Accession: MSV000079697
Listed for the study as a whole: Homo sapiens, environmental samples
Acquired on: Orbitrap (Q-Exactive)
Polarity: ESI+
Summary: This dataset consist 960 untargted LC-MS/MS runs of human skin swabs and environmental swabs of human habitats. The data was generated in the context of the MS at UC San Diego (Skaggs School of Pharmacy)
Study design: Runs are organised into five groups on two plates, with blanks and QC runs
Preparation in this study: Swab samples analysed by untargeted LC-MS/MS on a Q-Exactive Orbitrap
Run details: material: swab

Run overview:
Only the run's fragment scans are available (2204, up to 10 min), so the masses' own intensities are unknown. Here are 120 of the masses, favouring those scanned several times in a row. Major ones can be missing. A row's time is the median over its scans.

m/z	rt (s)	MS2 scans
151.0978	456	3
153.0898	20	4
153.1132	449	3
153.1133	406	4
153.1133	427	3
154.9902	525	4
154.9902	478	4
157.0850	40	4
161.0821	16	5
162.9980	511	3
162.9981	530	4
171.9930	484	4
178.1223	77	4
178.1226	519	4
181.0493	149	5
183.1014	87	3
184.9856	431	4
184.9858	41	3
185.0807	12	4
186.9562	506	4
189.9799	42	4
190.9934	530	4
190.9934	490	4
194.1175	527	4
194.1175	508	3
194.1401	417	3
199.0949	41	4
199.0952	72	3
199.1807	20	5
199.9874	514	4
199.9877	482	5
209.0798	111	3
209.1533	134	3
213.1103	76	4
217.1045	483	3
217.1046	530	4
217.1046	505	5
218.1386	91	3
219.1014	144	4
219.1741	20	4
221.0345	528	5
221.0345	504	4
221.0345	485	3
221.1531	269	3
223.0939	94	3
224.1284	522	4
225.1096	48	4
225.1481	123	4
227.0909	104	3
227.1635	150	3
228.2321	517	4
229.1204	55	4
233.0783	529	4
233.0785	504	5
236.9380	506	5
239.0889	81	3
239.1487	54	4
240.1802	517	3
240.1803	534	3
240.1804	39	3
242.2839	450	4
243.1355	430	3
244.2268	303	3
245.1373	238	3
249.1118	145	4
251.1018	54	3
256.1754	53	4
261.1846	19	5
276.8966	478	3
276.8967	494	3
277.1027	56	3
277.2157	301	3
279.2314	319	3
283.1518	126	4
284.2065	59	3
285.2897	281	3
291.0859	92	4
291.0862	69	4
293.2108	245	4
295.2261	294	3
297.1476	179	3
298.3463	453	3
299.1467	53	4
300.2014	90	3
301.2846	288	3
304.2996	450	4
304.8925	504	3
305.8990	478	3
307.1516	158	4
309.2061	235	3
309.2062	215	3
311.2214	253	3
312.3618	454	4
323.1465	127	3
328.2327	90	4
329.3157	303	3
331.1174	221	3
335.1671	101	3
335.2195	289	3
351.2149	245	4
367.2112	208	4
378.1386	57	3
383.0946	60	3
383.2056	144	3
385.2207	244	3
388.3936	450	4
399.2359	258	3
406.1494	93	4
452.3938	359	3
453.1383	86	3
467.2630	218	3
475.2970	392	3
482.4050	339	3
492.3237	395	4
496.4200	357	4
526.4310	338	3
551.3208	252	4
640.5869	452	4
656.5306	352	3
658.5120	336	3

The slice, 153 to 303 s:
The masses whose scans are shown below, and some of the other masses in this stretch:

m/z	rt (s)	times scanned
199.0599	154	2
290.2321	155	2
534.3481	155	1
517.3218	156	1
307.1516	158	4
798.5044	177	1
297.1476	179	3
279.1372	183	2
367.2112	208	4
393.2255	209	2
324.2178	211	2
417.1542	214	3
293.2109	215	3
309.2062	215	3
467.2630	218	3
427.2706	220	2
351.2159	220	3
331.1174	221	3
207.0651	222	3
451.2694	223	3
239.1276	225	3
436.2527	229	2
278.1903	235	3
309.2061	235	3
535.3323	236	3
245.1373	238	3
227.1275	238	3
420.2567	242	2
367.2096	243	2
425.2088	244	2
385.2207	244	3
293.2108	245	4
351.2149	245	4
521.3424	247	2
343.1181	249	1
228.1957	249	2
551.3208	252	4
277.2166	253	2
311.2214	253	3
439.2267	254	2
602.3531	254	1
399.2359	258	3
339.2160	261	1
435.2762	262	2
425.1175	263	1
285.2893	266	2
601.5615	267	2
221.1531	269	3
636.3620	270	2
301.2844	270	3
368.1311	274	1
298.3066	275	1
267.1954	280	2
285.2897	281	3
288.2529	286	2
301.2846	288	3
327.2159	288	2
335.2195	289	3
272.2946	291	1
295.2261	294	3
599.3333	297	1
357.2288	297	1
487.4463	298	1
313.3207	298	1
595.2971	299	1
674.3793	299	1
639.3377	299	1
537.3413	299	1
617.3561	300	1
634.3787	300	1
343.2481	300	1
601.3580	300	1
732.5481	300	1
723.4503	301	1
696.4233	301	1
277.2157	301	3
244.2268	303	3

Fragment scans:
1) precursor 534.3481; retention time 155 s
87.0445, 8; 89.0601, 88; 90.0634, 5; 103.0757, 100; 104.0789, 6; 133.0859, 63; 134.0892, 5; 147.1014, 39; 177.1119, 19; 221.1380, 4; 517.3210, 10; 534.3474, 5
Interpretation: Likely COCCOCCOCCOCCOCCOCCOCCOCCOCCOCCOCCO (C23H48O12, [M+NH4]+). Likely class: Organooxygen compounds.
Peak assignments: m/z 534.3474 precursor | m/z 517.3210 C23H49O12+ (NH3 lost) | m/z 221.1380 C10H21O5+ | m/z 177.1119 C8H17O4+ | m/z 147.1014 C7H15O3+ | m/z 133.0859 C6H13O3+ | m/z 103.0757 C5H11O2+ | m/z 89.0601 C4H9O2+ | m/z 87.0445 C4H7O2+
Chance of each structure for C23H48O12 [M+NH4]+: COCCOCCOCCOCCOCCOCCOCCOCCOCCOCCOCCO (77%) | other (23%)

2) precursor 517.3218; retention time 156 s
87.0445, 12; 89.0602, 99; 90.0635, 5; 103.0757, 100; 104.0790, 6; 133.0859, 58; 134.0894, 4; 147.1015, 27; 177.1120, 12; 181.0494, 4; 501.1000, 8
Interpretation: Comes out with scan 1, and together they fit one molecule, C23H48O12, as [M+NH4]+ there and [M+H]+ here. The ion is then C23H49O12+.
Peak assignments: m/z 181.0494 C9H9O4+ | m/z 177.1120 C8H17O4+ | m/z 147.1015 C7H15O3+ | m/z 133.0859 C6H13O3+ | m/z 103.0757 C5H11O2+ | m/z 89.0602 C4H9O2+ | m/z 87.0445 C4H7O2+

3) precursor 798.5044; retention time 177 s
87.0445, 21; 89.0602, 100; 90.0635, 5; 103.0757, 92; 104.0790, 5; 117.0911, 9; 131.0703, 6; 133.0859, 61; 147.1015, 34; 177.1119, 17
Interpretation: C35H76NO18+; most likely C35H72O18 as [M+NH4]+. No structure assigned. Likely class: Organooxygen compounds.
Peak assignments: m/z 177.1119 C8H17O4+ | m/z 147.1015 C7H15O3+ | m/z 133.0859 C6H13O3+ | m/z 131.0703 C6H11O3+ | m/z 117.0911 C6H13O2+ | m/z 103.0757 C5H11O2+ | m/z 89.0602 C4H9O2+ | m/z 87.0445 C4H7O2+
Chance of each structure for C35H72O18 [M+NH4]+: COCCOCCOCCOCCOCCOCCOCCOCCOCCOCCOCCOCCOCCOCCOCCOCCOCCO (45%) | COCCOCCOCCOCCOCC(COCCOCCOCCOCCOC)(COCCOCCOCCOCCOC)COCC(O)CO (4%) | other (51%)

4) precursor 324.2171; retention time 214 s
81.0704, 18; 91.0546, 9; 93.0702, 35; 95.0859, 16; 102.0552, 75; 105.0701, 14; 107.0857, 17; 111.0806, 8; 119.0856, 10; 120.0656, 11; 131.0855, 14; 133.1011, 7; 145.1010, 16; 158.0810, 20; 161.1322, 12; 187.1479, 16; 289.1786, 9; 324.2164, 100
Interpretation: Ion formula probably C18H30NO4+.
Peak assignments: m/z 324.2164 precursor | m/z 187.1479 C14H19+ | m/z 161.1322 C12H17+ | m/z 158.0810 C7H12NO3+ | m/z 145.1010 C11H13+ | m/z 133.1011 C10H13+ | m/z 131.0855 C10H11+ | m/z 120.0656 C4H10NO3+ | m/z 119.0856 C9H11+ | m/z 111.0806 C7H11O+ | m/z 107.0857 C8H11+ | m/z 105.0701 C8H9+ | m/z 102.0552 C4H8NO2+ | m/z 95.0859 C7H11+ | m/z 93.0702 C7H9+ | m/z 91.0546 C7H7+ | m/z 81.0704 C6H9+

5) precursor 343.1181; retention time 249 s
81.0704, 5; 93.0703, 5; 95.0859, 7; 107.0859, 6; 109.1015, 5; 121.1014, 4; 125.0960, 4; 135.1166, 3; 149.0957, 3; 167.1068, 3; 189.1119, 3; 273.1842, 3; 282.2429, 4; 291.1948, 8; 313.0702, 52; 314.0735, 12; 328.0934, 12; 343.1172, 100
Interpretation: C19H19O6+; most likely C19H18O6 as [M+H]+. No structure assigned.
Peak assignments: m/z 343.1172 precursor | m/z 328.0934 C18H16O6+• | m/z 313.0702 C17H13O6+ (C2H6 lost) | m/z 149.0957 C10H13O+ | m/z 125.0960 C8H13O+ | m/z 121.1014 C9H13+ | m/z 109.1015 C8H13+ | m/z 107.0859 C8H11+ | m/z 95.0859 C7H11+ | m/z 93.0703 C7H9+ | m/z 81.0704 C6H9+

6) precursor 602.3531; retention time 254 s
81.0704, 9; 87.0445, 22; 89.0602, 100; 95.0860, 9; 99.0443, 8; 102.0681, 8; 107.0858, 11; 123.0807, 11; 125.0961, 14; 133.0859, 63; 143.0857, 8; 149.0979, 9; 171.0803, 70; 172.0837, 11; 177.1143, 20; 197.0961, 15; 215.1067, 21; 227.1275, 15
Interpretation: Ion formula probably C30H52NO11+.
Peak assignments: m/z 227.1275 C12H19O4+ | m/z 215.1067 C14H15O2+ | m/z 197.0961 C14H13O+ | m/z 177.1143 C11H15NO+• | m/z 171.0803 C12H11O+ | m/z 143.0857 C11H11+ | m/z 133.0859 C6H13O3+ | m/z 125.0961 C8H13O+ | m/z 123.0807 C8H11O+ | m/z 107.0858 C8H11+ | m/z 99.0443 C5H7O2+ | m/z 95.0860 C7H11+ | m/z 89.0602 C4H9O2+ | m/z 87.0445 C4H7O2+ | m/z 81.0704 C6H9+

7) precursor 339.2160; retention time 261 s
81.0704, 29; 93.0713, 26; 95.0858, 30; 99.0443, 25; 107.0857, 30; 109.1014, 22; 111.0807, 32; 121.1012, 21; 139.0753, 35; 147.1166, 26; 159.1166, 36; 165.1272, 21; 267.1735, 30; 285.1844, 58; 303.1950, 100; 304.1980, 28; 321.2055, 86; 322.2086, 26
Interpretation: Ion formula C19H31O5+; adduct and structure open.
Peak assignments: m/z 321.2055 C19H29O4+ (H2O lost) | m/z 303.1950 C19H27O3+ (2 H2O lost) | m/z 285.1844 C19H25O2+ (3 H2O lost) | m/z 165.1272 C11H17O+ | m/z 159.1166 C12H15+ | m/z 147.1166 C11H15+ | m/z 139.0753 C8H11O2+ | m/z 121.1012 C9H13+ | m/z 111.0807 C7H11O+ | m/z 109.1014 C8H13+ | m/z 107.0857 C8H11+ | m/z 99.0443 C5H7O2+ | m/z 95.0858 C7H11+ | m/z 81.0704 C6H9+

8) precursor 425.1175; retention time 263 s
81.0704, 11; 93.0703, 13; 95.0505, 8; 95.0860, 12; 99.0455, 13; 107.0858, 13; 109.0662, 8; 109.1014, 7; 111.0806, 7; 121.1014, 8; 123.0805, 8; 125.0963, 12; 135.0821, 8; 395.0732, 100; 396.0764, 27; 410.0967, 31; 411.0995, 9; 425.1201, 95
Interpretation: C21H22NaO8+; most likely C21H22O8 as [M+Na]+. No structure assigned.
Peak assignments: m/z 425.1201 precursor | m/z 410.0967 C20H19NaO8+• | m/z 395.0732 C19H16NaO8+ (C2H6 lost) | m/z 125.0963 C8H13O+ | m/z 123.0805 C8H11O+ | m/z 121.1014 C9H13+ | m/z 111.0806 C7H11O+ | m/z 109.1014 C8H13+ | m/z 107.0858 C8H11+ | m/z 95.0860 C7H11+ | m/z 93.0703 C7H9+ | m/z 81.0704 C6H9+
Chance of each structure for C21H22O8 [M+Na]+: Nobiletin, COc1ccc(-c2cc(=O)c3c(OC)c(OC)c(OC)c(OC)c3o2)cc1OC (8%) | COc1ccc(OC)c(-c2cc(=O)c3c(OC)c(OC)c(OC)c(OC)c3o2)c1 (3%) | other (89%)

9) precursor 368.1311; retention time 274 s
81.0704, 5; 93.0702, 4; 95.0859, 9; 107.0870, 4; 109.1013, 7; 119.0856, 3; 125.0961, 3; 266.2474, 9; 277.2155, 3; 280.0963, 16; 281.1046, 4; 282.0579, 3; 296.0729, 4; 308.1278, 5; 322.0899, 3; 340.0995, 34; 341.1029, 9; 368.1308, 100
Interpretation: Precursor loses C2H4 to 340.0995. Small ions: 125.0961 C8H13O+, 119.0856 C9H11+, 109.1013 C8H13+, 95.0859 C7H11+, 93.0702 C7H9+, 81.0704 C6H9+. Formula candidates: C21H22NO3S+ 0.34. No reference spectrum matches.

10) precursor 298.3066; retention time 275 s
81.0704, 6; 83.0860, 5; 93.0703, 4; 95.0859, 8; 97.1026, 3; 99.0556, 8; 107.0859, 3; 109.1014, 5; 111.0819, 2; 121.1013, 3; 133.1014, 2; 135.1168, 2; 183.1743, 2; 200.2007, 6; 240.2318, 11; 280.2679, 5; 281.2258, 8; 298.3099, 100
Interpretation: Small ions: 95.0859 C7H11+, 93.0703 C7H9+, 83.0860 C6H11+, 81.0704 C6H9+. No formula scored well. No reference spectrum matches.

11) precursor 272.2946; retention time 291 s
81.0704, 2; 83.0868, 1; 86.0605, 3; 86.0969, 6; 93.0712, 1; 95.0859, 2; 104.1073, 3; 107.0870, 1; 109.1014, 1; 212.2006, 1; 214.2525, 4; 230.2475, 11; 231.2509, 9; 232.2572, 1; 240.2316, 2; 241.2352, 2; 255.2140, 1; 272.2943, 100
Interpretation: Ion formula C17H38NO+; adduct and structure open.
Peak assignments: m/z 272.2943 precursor | m/z 230.2475 C14H32NO+ (C3H6 lost) | m/z 214.2525 C14H32N+ (C3H6O lost) | m/z 109.1014 C8H13+ | m/z 104.1073 C5H14NO+ | m/z 95.0859 C7H11+ | m/z 86.0969 C5H12N+ | m/z 81.0704 C6H9+
Chance of each structure for C17H38NO [M]+: dodecyl-(2-hydroxypropyl)-dimethylazanium, CCCCCCCCCCCC[N+](C)(C)CC(C)O (10%) | dodecyl-(3-hydroxypropyl)-dimethylazanium, CCCCCCCCCCCC[N+](C)(C)CCCO (3%) | other (87%)

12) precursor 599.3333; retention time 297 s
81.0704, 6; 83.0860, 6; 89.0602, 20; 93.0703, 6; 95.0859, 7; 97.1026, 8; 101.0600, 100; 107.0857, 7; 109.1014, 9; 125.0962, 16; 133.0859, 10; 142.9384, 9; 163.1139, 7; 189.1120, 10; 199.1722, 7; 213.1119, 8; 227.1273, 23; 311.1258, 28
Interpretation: Small ions: 133.0859 C6H13O3+, 125.0962 C8H13O+, 109.1014 C8H13+, 107.0857 C8H11+, 101.0600 C5H9O2+, 95.0859 C7H11+, 93.0703 C7H9+, 89.0602 C4H9O2+, 83.0860 C6H11+, 81.0704 C6H9+. Often a marker: 89.0602 (polyethylene glycol unit); isomers are possible. Formula candidates: C31H52O9P+ 0.27. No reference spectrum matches.

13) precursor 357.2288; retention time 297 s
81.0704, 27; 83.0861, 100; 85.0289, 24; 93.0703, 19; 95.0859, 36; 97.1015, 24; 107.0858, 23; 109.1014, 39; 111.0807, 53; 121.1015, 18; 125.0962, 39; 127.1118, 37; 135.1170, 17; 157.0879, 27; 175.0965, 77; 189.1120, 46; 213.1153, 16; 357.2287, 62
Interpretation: Small ions: 135.1170 C10H15+, 127.1118 C8H15O+, 125.0962 C8H13O+, 121.1015 C9H13+, 111.0807 C7H11O+, 109.1014 C8H13+, 107.0858 C8H11+, 97.1015 C7H13+, 95.0859 C7H11+, 93.0703 C7H9+, 85.0289 C4H5O2+, 83.0861 C6H11+, 81.0704 C6H9+. No formula scored well. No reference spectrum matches.

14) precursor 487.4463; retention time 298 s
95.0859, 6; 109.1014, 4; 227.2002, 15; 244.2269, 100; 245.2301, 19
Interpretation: Ion formula C28H59N2O4+; adduct and structure open.
Peak assignments: m/z 244.2269 C14H30NO2+ | m/z 227.2002 C14H27O2+ | m/z 109.1014 C8H13+ | m/z 95.0859 C7H11+

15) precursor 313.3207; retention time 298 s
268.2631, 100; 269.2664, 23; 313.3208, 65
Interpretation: Likely N-[3-(dimethylamino)propyl]tetradecanamide, CCCCCCCCCCCCCC(=O)NCCCN(C)C or a close isomer (C19H40N2O, [M+H]+). Likely class: Fatty Acyls.
Peak assignments: m/z 313.3208 precursor | m/z 268.2631 C17H34NO+ (C2H7N lost)

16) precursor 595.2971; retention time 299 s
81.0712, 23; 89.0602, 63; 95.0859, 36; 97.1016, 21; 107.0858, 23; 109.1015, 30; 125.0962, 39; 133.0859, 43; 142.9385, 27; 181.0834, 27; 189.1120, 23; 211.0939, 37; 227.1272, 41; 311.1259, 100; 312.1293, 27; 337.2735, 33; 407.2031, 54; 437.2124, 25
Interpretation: Small ions: 133.0859 C6H13O3+, 125.0962 C8H13O+, 109.1015 C8H13+, 107.0858 C8H11+, 97.1016 C7H13+, 95.0859 C7H11+, 89.0602 C4H9O2+. Often a marker: 133.0859 (polyethylene glycol unit), 89.0602 (polyethylene glycol unit); isomers are possible. No formula scored well. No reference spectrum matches.

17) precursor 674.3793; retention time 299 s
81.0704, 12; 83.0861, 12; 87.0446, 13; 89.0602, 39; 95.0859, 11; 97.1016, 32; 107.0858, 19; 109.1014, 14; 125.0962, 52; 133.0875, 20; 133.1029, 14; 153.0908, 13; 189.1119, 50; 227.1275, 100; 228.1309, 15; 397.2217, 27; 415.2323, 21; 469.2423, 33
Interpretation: Small ions: 125.0962 C8H13O+, 109.1014 C8H13+, 107.0858 C8H11+, 97.1016 C7H13+, 95.0859 C7H11+, 89.0602 C4H9O2+, 87.0446 C4H7O2+, 83.0861 C6H11+, 81.0704 C6H9+. Often a marker: 89.0602 (polyethylene glycol unit); isomers are possible. No formula scored well. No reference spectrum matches.

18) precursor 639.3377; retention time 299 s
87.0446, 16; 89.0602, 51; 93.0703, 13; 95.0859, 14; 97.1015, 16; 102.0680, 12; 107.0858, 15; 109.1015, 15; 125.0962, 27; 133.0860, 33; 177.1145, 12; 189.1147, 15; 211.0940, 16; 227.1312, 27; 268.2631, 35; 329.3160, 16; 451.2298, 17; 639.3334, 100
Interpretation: Ion formula probably C31H52NaO12+.
Peak assignments: m/z 639.3334 precursor | m/z 451.2298 C22H36NaO8+ | m/z 211.0940 C9H16NaO4+ | m/z 133.0860 C6H13O3+ | m/z 125.0962 C8H13O+ | m/z 109.1015 C8H13+ | m/z 107.0858 C8H11+ | m/z 97.1015 C7H13+ | m/z 95.0859 C7H11+ | m/z 93.0703 C7H9+ | m/z 89.0602 C4H9O2+ | m/z 87.0446 C4H7O2+

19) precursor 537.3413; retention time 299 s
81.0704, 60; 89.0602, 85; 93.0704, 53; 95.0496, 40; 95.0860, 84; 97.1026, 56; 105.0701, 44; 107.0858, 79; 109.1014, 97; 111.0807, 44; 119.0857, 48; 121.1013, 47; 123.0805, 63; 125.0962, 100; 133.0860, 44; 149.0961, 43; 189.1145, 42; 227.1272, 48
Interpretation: Ion formula probably C30H49O8+. This ion alone may not settle the call.
Peak assignments: m/z 227.1272 C12H19O4+ | m/z 149.0961 C10H13O+ | m/z 125.0962 C8H13O+ | m/z 123.0805 C8H11O+ | m/z 121.1013 C9H13+ | m/z 119.0857 C9H11+ | m/z 111.0807 C7H11O+ | m/z 109.1014 C8H13+ | m/z 107.0858 C8H11+ | m/z 105.0701 C8H9+ | m/z 95.0860 C7H11+ | m/z 95.0496 C6H7O+ | m/z 93.0704 C7H9+ | m/z 81.0704 C6H9+

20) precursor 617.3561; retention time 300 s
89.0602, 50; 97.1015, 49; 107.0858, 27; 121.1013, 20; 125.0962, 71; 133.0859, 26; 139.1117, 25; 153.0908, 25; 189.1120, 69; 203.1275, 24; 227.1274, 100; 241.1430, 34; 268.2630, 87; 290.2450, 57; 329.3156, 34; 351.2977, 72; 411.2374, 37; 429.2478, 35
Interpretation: Ion formula probably C31H53O12+.
Peak assignments: m/z 429.2478 C22H37O8+ | m/z 411.2374 C22H35O7+ | m/z 241.1430 C13H21O4+ | m/z 227.1274 C12H19O4+ | m/z 203.1275 C10H19O4+ | m/z 189.1120 C9H17O4+ | m/z 153.0908 C9H13O2+ | m/z 139.1117 C9H15O+ | m/z 133.0859 C6H13O3+ | m/z 125.0962 C8H13O+ | m/z 121.1013 C9H13+ | m/z 107.0858 C8H11+ | m/z 97.1015 C7H13+ | m/z 89.0602 C4H9O2+

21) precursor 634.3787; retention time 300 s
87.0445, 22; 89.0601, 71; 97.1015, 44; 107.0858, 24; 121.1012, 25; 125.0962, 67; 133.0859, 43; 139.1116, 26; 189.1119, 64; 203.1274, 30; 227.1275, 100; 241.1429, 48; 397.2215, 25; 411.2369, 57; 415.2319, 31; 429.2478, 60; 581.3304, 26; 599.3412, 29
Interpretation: Ion formula probably C31H56NO12+.
Peak assignments: m/z 599.3412 C31H51O11+ (H2O + NH3 lost) | m/z 581.3304 C31H49O10+ (2 H2O + NH3 lost) | m/z 429.2478 C22H37O8+ | m/z 415.2319 C21H35O8+ | m/z 411.2369 C22H35O7+ | m/z 397.2215 C21H33O7+ | m/z 241.1429 C13H21O4+ | m/z 227.1275 C12H19O4+ | m/z 203.1274 C10H19O4+ | m/z 189.1119 C9H17O4+ | m/z 139.1116 C9H15O+ | m/z 133.0859 C6H13O3+ | m/z 125.0962 C8H13O+ | m/z 121.1012 C9H13+ | m/z 107.0858 C8H11+ | m/z 97.1015 C7H13+ | m/z 89.0601 C4H9O2+ | m/z 87.0445 C4H7O2+

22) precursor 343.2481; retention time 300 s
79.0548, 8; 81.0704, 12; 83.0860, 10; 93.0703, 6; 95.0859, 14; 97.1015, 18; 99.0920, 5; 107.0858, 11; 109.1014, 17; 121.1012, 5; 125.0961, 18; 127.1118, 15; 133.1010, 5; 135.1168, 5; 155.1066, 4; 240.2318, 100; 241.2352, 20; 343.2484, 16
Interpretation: Ion formula probably C19H35O5+. A better scan would help confirm this.

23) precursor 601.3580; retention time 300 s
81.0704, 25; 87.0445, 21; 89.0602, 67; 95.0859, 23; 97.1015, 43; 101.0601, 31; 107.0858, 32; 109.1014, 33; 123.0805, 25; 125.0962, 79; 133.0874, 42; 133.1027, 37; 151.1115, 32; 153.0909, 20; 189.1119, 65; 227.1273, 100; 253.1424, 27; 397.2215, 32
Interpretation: Ion formula probably C31H53O11+. This ion alone may not settle the call.
Peak assignments: m/z 397.2215 C21H33O7+ | m/z 227.1273 C12H19O4+ | m/z 189.1119 C9H17O4+ | m/z 153.0909 C9H13O2+ | m/z 151.1115 C10H15O+ | m/z 125.0962 C8H13O+ | m/z 123.0805 C8H11O+ | m/z 109.1014 C8H13+ | m/z 107.0858 C8H11+ | m/z 101.0601 C5H9O2+ | m/z 97.1015 C7H13+ | m/z 95.0859 C7H11+ | m/z 89.0602 C4H9O2+ | m/z 87.0445 C4H7O2+ | m/z 81.0704 C6H9+

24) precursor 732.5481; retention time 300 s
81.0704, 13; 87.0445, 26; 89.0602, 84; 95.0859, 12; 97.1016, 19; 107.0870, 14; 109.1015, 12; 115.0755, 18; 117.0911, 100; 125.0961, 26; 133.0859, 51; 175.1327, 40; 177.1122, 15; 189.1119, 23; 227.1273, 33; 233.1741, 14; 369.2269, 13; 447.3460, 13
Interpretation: Tentatively PPG (12), CC(O)COC(C)COC(C)COC(C)COC(C)COC(C)COC(C)COC(C)COC(C)COC(C)COC(C)COC(C)CO (C36H74O13, [M+NH4]+). Likely class: Organooxygen compounds.
Peak assignments: m/z 369.2269 C20H33O6+ | m/z 233.1741 C12H25O4+ | m/z 227.1273 C12H19O4+ | m/z 189.1119 C9H17O4+ | m/z 177.1122 C8H17O4+ | m/z 175.1327 C9H19O3+ | m/z 133.0859 C6H13O3+ | m/z 125.0961 C8H13O+ | m/z 117.0911 C6H13O2+ | m/z 115.0755 C6H11O2+ | m/z 109.1015 C8H13+ | m/z 97.1016 C7H13+ | m/z 95.0859 C7H11+ | m/z 89.0602 C4H9O2+ | m/z 87.0445 C4H7O2+ | m/z 81.0704 C6H9+
Chance of each structure for C36H74O13 [M+NH4]+: PPG (12), CC(O)COC(C)COC(C)COC(C)COC(C)COC(C)COC(C)COC(C)COC(C)COC(C)COC(C)COC(C)CO (66%) | OCCCOCCCOCCCOCCCOCCCOCCCOCCCOCCCOCCCOCCCOCCCOCCCO (5%) | other (29%)

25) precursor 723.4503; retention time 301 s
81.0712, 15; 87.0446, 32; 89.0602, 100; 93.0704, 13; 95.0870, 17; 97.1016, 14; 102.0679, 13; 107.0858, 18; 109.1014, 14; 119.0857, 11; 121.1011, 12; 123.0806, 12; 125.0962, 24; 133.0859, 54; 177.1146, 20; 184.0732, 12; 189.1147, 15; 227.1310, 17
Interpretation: Small ions: 133.0859 C6H13O3+, 125.0962 C8H13O+, 123.0806 C8H11O+, 121.1011 C9H13+, 119.0857 C9H11+, 109.1014 C8H13+, 107.0858 C8H11+, 97.1016 C7H13+, 93.0704 C7H9+, 89.0602 C4H9O2+, 87.0446 C4H7O2+. Often a marker: 133.0859 (polyethylene glycol unit), 89.0602 (polyethylene glycol unit); isomers are possible. No formula scored well. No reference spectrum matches.

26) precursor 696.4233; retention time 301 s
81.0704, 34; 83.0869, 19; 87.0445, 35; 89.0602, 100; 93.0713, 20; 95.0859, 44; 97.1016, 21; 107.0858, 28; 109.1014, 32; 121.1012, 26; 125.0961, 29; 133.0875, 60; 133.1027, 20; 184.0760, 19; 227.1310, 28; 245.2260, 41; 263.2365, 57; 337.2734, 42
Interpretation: Small ions: 125.0961 C8H13O+, 121.1012 C9H13+, 109.1014 C8H13+, 107.0858 C8H11+, 97.1016 C7H13+, 95.0859 C7H11+, 89.0602 C4H9O2+, 87.0445 C4H7O2+, 81.0704 C6H9+. Often a marker: 89.0602 (polyethylene glycol unit); isomers are possible. No formula scored well. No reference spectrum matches.

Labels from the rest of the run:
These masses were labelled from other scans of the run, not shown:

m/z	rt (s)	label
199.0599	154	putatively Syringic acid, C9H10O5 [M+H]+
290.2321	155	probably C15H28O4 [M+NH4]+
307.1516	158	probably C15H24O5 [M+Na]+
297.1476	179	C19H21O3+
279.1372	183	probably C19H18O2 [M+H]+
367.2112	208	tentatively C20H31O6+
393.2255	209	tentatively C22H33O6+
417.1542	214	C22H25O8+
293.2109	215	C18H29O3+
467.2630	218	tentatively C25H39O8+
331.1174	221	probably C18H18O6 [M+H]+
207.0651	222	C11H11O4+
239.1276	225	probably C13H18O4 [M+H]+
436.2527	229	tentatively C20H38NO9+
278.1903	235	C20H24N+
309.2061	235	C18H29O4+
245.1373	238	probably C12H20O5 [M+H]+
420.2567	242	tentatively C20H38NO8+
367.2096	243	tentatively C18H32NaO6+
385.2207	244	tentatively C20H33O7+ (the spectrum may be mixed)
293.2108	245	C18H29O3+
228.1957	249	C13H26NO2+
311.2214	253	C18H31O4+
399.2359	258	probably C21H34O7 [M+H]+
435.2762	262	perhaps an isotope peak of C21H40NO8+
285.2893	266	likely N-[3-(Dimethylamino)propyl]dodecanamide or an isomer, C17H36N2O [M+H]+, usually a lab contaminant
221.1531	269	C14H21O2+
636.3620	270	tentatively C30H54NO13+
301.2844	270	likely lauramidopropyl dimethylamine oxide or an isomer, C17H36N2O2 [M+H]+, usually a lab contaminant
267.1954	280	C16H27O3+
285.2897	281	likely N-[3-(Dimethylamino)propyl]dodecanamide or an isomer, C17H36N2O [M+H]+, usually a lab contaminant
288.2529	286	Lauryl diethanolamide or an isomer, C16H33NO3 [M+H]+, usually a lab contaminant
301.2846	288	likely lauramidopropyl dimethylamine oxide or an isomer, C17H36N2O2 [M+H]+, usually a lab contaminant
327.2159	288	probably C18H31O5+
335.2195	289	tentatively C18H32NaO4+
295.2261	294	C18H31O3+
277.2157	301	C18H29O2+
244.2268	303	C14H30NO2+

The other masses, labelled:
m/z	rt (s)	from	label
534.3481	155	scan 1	likely COCCOCCOCCOCCOCCOCCOCCOCCOCCOCCOCCO, C23H48O12 [M+NH4]+, usually a lab contaminant
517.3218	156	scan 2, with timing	probably [M+H]+ of the molecule that gives 534.3481 (likely COCCOCCOCCOCCOCCOCCOCCOCCOCCOCCOCCO), usually a lab contaminant
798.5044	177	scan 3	probably C35H72O18 [M+NH4]+, in a PEG-type series, so probably a contaminant
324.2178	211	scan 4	tentatively C18H30NO4+
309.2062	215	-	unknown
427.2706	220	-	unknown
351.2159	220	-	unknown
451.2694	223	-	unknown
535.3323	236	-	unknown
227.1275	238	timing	probably [M+H-H2O]+ of the molecule that gives 245.1373 (C12H20O5)
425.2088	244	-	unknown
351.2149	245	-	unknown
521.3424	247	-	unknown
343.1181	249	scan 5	probably C19H18O6 [M+H]+
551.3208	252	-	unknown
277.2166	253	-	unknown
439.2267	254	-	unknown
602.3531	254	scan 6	tentatively C30H52NO11+
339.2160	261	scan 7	C19H31O5+
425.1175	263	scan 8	probably C21H22O8 [M+Na]+
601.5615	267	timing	probably [2M+H]+ of the molecule that gives 301.2844 (likely lauramidopropyl dimethylamine oxide or an isomer), usually a lab contaminant
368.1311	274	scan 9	unknown
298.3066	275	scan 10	unknown
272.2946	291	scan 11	C17H38NO+
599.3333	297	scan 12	unknown
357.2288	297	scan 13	unknown
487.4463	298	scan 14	C28H59N2O4+
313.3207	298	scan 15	likely N-[3-(dimethylamino)propyl]tetradecanamide or an isomer, C19H40N2O [M+H]+, usually a lab contaminant
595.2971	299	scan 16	unknown
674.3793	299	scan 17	unknown
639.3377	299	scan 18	tentatively C31H52NaO12+
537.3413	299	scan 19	tentatively C30H49O8+
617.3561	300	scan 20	tentatively C31H53O12+
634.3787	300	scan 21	tentatively C31H56NO12+
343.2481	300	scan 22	tentatively C19H35O5+
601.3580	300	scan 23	tentatively C31H53O11+
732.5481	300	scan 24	tentatively PPG (12), C36H74O13 [M+NH4]+, usually a lab contaminant
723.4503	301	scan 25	unknown
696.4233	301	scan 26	unknown

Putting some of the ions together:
- At 155 s, 2 masses probably come from one molecule, likely COCCOCCOCCOCCOCCOCCOCCOCCOCCOCCOCCO (C23H48O12), usually a lab contaminant: 534.3481 [M+NH4]+ and 517.3218 [M+H]+.
- At 238 s, 2 masses probably come from one molecule, C12H20O5: 245.1373 [M+H]+ and 227.1275 [M+H-H2O]+.
- At 270 s, 2 masses probably come from one molecule, likely lauramidopropyl dimethylamine oxide or an isomer (C17H36N2O2), usually a lab contaminant: 301.2844 [M+H]+ and 601.5615 [2M+H]+.